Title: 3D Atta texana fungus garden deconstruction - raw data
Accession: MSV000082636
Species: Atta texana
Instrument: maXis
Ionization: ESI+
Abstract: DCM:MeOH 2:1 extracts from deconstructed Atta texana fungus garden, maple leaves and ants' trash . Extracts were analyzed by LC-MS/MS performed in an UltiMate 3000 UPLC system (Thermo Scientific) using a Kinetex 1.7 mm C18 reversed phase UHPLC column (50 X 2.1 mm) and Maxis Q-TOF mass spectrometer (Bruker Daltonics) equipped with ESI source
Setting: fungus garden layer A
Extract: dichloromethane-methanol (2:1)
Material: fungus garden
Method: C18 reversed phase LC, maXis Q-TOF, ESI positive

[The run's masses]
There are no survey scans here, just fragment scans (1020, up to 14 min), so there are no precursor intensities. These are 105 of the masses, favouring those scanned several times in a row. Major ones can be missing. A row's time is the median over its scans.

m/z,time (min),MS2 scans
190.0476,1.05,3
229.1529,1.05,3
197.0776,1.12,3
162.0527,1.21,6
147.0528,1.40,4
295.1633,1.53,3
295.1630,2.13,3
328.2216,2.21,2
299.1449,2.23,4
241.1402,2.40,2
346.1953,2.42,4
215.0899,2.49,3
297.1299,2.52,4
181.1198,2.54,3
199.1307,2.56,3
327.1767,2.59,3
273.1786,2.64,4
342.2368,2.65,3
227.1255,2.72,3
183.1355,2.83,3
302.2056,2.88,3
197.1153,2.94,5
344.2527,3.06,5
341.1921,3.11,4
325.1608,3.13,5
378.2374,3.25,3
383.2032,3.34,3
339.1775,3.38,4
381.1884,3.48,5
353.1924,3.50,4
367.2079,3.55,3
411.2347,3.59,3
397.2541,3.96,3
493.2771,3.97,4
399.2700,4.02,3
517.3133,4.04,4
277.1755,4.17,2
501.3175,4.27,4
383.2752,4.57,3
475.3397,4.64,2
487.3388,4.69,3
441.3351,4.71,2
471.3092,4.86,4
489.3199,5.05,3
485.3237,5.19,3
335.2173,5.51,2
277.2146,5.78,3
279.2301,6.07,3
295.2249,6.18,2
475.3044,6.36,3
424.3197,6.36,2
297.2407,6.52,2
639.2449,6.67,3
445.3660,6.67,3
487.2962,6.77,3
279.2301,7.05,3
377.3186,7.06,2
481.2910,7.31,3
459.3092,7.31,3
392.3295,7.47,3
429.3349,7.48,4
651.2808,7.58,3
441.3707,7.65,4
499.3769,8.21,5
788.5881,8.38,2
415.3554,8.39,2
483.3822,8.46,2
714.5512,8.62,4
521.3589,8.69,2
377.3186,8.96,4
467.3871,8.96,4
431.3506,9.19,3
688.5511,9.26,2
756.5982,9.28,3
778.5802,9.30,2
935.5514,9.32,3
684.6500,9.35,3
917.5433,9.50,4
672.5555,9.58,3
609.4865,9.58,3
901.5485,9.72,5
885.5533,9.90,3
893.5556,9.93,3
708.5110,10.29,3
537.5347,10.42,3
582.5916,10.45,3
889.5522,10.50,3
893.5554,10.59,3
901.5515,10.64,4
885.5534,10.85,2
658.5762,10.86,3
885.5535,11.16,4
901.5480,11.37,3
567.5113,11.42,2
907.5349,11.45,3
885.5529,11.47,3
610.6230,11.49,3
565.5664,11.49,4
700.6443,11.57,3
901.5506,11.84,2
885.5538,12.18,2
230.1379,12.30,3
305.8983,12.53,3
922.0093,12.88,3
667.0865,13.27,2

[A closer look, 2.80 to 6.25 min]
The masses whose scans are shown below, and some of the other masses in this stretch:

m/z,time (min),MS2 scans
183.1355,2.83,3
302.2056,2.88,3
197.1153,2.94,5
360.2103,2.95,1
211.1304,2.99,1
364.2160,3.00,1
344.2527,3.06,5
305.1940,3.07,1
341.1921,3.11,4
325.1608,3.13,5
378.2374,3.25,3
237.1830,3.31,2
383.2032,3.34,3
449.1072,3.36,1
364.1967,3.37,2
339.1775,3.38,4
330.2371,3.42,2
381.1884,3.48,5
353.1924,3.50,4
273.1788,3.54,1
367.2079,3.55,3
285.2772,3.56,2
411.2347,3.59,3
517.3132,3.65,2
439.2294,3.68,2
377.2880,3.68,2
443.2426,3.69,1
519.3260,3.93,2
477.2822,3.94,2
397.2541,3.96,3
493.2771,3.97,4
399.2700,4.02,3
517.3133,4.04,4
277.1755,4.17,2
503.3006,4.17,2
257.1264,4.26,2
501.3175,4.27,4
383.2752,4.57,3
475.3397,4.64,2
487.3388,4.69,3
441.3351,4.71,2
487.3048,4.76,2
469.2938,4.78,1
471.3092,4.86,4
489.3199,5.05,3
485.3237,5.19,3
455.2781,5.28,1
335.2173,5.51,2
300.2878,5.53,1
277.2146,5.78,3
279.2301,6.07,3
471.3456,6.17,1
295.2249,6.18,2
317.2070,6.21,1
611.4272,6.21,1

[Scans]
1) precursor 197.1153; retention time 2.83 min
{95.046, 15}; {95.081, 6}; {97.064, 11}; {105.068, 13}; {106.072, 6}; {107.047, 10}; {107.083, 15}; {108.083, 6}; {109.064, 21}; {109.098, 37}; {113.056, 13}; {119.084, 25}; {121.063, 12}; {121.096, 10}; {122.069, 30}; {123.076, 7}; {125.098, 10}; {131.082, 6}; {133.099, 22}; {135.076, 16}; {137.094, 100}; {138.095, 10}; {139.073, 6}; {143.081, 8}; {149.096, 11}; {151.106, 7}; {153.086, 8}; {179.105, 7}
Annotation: Tentative composition C9H18NaO3+. A better scan would help confirm this.
Assigned peaks: 95.046 C4H8NaO+ (loss of C5H10O2); 97.064 C6H9O+; 107.047 C5H8NaO+ (loss of C4H10O2); 109.064 C7H9O+; 121.063 C6H10NaO+ (loss of C3H8O2); 137.094 C7H14NaO+ (loss of C2H4O2); 139.073 C6H12NaO2+ (loss of C3H6O)

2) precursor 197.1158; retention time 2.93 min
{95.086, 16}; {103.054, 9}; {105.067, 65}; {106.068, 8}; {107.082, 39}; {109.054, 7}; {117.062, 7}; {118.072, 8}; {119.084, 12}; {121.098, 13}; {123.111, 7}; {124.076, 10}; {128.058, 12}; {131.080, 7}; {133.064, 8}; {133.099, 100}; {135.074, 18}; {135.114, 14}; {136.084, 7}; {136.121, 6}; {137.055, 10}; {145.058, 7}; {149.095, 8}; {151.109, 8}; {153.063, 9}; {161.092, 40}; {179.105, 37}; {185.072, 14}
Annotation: Tentative composition C11H17O3+. This spectrum alone may not be enough to confirm it. Some main peaks are unassigned, so the spectrum may be mixed.

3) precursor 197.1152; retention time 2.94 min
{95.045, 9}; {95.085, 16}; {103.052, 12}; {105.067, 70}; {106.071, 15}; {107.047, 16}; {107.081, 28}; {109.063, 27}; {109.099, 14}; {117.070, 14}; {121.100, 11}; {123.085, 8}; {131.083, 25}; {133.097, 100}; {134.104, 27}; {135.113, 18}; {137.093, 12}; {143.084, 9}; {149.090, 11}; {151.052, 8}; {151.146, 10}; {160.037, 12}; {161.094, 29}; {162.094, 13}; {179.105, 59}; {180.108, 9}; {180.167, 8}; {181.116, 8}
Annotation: Tentative composition C9H18NaO3+.

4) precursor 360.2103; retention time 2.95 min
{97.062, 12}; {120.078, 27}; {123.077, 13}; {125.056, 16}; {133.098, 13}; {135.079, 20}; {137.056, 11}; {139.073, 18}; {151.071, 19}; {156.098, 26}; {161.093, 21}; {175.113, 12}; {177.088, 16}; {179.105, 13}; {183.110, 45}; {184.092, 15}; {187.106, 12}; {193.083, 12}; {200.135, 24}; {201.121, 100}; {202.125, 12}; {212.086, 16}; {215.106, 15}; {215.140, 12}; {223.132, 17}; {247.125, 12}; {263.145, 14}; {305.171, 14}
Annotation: Tentative composition C16H30N3O6+. A better scan would help confirm this.

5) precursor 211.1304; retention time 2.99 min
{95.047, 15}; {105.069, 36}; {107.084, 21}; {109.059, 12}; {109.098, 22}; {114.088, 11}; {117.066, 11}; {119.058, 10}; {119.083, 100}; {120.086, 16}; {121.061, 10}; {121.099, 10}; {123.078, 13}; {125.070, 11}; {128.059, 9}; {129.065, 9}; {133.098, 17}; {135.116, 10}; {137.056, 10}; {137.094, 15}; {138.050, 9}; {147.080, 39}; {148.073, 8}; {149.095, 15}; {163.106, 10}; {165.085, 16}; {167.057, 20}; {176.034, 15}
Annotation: Tentative composition C10H20NaO3+. A better scan would help confirm this.
Assigned peaks: 95.047 C4H8NaO+ (loss of C6H12O2); 123.078 C6H12NaO+ (loss of C4H8O2); 135.116 C10H15+; 137.056 C6H10NaO2+ (loss of C4H10O); 137.094 C7H14NaO+ (loss of C3H6O2)

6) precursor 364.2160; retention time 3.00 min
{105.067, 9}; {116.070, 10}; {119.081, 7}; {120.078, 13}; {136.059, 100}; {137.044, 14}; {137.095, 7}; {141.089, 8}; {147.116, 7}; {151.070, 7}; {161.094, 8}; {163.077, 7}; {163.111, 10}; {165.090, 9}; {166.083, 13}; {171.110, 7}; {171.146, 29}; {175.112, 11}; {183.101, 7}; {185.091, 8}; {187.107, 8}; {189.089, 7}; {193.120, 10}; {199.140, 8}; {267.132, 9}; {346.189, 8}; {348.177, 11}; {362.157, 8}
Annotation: By mass alone: 147.116 C11H15+, 119.081 C4H11N2O2+, 116.070 C5H10NO2+.

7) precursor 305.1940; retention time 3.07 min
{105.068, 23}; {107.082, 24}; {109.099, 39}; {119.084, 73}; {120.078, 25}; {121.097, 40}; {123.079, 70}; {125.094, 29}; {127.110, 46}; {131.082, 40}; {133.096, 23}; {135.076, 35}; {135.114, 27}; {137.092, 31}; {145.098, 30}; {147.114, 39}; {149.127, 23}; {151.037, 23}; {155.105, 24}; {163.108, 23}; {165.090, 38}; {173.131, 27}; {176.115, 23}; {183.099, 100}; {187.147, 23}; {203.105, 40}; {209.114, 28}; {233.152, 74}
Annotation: Unassigned.

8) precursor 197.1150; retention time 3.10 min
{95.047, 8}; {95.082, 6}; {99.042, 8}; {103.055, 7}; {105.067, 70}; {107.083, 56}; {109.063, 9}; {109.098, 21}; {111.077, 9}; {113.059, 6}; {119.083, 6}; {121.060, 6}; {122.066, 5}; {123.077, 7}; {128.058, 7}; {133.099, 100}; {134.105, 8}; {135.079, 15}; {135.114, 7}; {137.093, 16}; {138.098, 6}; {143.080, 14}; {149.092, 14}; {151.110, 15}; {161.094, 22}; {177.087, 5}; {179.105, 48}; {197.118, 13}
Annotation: Tentative composition C9H18NaO3+.
Assigned peaks: 95.047 C4H8NaO+ (loss of C5H10O2); 99.042 C3H8NaO2+ (loss of C6H10O); 109.063 C5H10NaO+ (loss of C4H8O2); 111.077 C5H12NaO+ (loss of C4H6O2); 113.059 C6H9O2+; 123.077 C6H12NaO+ (loss of C3H6O2); 135.079 C7H12NaO+ (loss of C2H6O2); 137.093 C7H14NaO+ (loss of C2H4O2); 151.110 C8H16NaO+ (loss of CH2O2); 179.105 C9H16NaO2+ (loss of H2O)

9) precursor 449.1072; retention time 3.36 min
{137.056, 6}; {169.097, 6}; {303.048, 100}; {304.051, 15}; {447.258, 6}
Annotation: The ion is C21H21O11+. Likely class: Flavonoids.
Assigned peaks: 303.048 C15H11O7+ (loss of C6H10O4)

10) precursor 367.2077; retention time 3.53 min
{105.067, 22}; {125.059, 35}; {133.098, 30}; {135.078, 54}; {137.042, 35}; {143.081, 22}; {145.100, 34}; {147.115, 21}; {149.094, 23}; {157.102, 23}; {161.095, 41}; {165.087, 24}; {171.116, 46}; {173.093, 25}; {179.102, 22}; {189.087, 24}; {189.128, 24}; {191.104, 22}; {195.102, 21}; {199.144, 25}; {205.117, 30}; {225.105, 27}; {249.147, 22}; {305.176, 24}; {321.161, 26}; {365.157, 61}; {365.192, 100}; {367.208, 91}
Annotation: By mass alone: 171.116 C13H15+, 157.102 C12H13+, 143.081 C6H11N2O2+.

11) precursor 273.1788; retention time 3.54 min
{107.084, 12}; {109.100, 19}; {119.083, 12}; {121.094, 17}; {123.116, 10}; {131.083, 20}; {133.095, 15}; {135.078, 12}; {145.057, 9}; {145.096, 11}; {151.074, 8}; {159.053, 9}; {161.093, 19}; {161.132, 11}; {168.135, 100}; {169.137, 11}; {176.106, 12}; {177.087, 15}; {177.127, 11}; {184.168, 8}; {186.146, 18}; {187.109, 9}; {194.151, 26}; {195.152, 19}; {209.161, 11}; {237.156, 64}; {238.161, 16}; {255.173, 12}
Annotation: Tentative composition C13H25N2O4+. A better scan would help confirm this.

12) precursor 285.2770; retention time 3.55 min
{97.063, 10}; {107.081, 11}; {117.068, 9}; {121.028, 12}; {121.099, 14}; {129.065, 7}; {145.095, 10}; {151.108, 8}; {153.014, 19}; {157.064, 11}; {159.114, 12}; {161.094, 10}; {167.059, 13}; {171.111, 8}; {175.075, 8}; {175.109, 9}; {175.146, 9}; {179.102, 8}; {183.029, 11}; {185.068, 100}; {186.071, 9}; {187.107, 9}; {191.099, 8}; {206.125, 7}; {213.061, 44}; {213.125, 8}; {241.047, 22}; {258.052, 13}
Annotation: Unassigned.

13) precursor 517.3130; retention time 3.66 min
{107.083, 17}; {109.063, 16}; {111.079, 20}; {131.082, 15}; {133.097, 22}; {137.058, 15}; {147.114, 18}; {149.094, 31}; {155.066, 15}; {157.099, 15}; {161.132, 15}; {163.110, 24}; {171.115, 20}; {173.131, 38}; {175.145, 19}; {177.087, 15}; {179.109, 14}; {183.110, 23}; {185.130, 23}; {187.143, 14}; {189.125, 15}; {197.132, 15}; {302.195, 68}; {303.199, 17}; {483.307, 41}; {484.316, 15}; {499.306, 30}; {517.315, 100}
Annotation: Tentative composition C30H45O7+. A better scan would help confirm this. Some main peaks are unassigned, so the spectrum may be mixed.

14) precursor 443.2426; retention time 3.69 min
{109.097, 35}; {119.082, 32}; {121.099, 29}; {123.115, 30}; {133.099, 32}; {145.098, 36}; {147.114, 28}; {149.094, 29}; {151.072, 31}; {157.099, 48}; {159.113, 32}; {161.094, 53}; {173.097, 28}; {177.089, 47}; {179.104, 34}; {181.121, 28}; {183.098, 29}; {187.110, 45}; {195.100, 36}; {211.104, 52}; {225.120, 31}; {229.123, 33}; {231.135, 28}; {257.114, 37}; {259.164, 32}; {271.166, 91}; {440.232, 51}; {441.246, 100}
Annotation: By mass alone: 159.113 C7H15N2O2+, 119.082 C4H11N2O2+.

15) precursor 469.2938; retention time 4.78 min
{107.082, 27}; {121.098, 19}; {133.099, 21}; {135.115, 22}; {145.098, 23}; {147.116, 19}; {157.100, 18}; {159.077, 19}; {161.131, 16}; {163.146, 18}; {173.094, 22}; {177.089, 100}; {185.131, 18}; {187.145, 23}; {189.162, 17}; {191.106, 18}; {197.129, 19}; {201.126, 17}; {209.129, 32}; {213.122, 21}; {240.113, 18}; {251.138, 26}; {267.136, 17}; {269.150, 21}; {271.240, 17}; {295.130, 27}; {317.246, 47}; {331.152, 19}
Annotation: Tentative composition C29H41O5+. A better scan would help confirm this. Some main peaks are unassigned, so the spectrum may be mixed.

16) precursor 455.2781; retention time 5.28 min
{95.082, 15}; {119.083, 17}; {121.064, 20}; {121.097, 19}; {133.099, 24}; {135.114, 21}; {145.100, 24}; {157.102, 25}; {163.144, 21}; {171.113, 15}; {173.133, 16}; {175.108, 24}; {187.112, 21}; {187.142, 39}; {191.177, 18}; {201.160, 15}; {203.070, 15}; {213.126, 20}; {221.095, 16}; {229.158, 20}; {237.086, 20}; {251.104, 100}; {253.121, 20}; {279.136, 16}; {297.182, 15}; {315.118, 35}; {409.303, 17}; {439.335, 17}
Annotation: Tentative composition C28H39O5+. A better scan would help confirm this. Some main peaks are unassigned, so the spectrum may be mixed.

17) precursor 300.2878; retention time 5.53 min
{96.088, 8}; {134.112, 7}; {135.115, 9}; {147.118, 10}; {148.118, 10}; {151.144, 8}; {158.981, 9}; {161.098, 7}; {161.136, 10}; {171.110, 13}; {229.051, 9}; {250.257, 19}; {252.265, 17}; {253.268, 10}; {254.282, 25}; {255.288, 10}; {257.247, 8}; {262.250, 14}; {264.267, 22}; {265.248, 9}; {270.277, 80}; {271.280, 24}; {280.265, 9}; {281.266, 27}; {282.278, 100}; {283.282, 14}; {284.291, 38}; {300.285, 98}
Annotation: Mass differences fit H2O to 282.278, CH2O to 270.277, 2 H2O to 264.267, CH2O2 to 254.282.

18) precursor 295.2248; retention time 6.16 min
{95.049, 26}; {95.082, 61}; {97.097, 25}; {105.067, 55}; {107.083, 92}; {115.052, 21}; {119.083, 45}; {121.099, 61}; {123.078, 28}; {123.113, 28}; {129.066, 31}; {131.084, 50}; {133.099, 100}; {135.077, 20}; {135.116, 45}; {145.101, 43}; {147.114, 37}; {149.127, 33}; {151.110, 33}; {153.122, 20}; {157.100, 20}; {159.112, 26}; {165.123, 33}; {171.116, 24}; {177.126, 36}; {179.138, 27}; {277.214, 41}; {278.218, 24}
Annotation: Tentative composition C18H31O3+. A better scan would help confirm this. Some main peaks are unassigned, so the spectrum may be mixed.

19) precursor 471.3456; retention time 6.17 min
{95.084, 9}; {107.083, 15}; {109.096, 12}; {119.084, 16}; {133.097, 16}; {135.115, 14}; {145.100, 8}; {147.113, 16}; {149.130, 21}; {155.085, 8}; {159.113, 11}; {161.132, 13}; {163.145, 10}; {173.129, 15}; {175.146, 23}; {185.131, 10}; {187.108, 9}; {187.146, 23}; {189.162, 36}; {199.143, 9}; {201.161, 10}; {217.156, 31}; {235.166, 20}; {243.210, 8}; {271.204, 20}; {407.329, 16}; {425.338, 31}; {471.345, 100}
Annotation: The ion is C30H47O4+. A better scan would help confirm this. Some main peaks are unassigned, so the spectrum may be mixed.

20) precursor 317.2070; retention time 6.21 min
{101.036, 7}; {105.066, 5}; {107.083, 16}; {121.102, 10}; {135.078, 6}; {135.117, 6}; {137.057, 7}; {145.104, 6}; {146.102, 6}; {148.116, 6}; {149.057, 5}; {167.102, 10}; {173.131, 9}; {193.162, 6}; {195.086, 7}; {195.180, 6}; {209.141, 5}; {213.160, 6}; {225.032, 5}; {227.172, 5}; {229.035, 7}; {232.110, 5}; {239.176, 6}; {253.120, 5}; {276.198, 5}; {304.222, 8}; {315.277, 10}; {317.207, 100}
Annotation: Tentative composition C18H30NaO3+. A better scan would help confirm this.

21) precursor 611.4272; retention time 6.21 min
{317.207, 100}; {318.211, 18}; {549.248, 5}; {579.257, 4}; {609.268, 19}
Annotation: The ion is C36H60NaO6+. This ion alone may not settle the call.

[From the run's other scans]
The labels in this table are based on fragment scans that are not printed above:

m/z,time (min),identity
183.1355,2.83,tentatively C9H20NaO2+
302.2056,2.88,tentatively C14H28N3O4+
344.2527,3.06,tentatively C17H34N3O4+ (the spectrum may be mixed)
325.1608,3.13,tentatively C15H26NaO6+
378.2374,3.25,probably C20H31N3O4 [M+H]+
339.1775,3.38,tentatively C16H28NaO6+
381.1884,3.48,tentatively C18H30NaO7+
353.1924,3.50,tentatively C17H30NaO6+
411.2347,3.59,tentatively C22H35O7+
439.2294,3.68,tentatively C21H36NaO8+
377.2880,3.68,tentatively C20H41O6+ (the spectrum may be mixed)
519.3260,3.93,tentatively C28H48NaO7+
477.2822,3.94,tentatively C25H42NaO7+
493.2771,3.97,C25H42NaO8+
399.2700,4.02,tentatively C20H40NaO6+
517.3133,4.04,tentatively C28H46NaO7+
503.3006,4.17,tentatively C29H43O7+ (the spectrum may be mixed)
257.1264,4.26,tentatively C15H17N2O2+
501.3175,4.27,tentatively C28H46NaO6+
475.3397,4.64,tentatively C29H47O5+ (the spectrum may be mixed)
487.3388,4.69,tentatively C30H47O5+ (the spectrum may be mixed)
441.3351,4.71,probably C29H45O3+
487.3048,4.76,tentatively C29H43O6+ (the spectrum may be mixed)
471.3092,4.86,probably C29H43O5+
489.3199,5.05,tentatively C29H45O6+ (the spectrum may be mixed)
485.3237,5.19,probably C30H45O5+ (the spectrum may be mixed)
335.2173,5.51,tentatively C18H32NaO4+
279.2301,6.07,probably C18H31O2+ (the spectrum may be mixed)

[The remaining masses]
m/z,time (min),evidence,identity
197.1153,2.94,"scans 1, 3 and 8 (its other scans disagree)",tentatively C9H18NaO3+
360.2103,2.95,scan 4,tentatively C16H30N3O6+
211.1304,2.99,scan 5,tentatively C10H20NaO3+
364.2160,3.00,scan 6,not assigned
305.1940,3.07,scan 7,not assigned
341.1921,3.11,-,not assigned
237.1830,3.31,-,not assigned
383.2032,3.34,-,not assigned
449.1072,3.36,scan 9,C21H21O11+
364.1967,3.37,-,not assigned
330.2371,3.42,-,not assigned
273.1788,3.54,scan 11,tentatively C13H25N2O4+
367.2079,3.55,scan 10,not assigned
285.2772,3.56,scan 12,not assigned
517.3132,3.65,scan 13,tentatively C30H45O7+ (the spectrum may be mixed)
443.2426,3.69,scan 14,not assigned
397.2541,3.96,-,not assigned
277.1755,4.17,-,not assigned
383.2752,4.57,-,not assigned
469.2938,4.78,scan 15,tentatively C29H41O5+ (the spectrum may be mixed)
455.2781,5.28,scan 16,tentatively C28H39O5+ (the spectrum may be mixed)
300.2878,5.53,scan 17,not assigned
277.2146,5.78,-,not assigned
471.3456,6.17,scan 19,probably C30H47O4+ (the spectrum may be mixed)
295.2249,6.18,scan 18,tentatively C18H31O3+ (the spectrum may be mixed)
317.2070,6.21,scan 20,tentatively C18H30NaO3+
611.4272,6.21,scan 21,probably C36H60NaO6+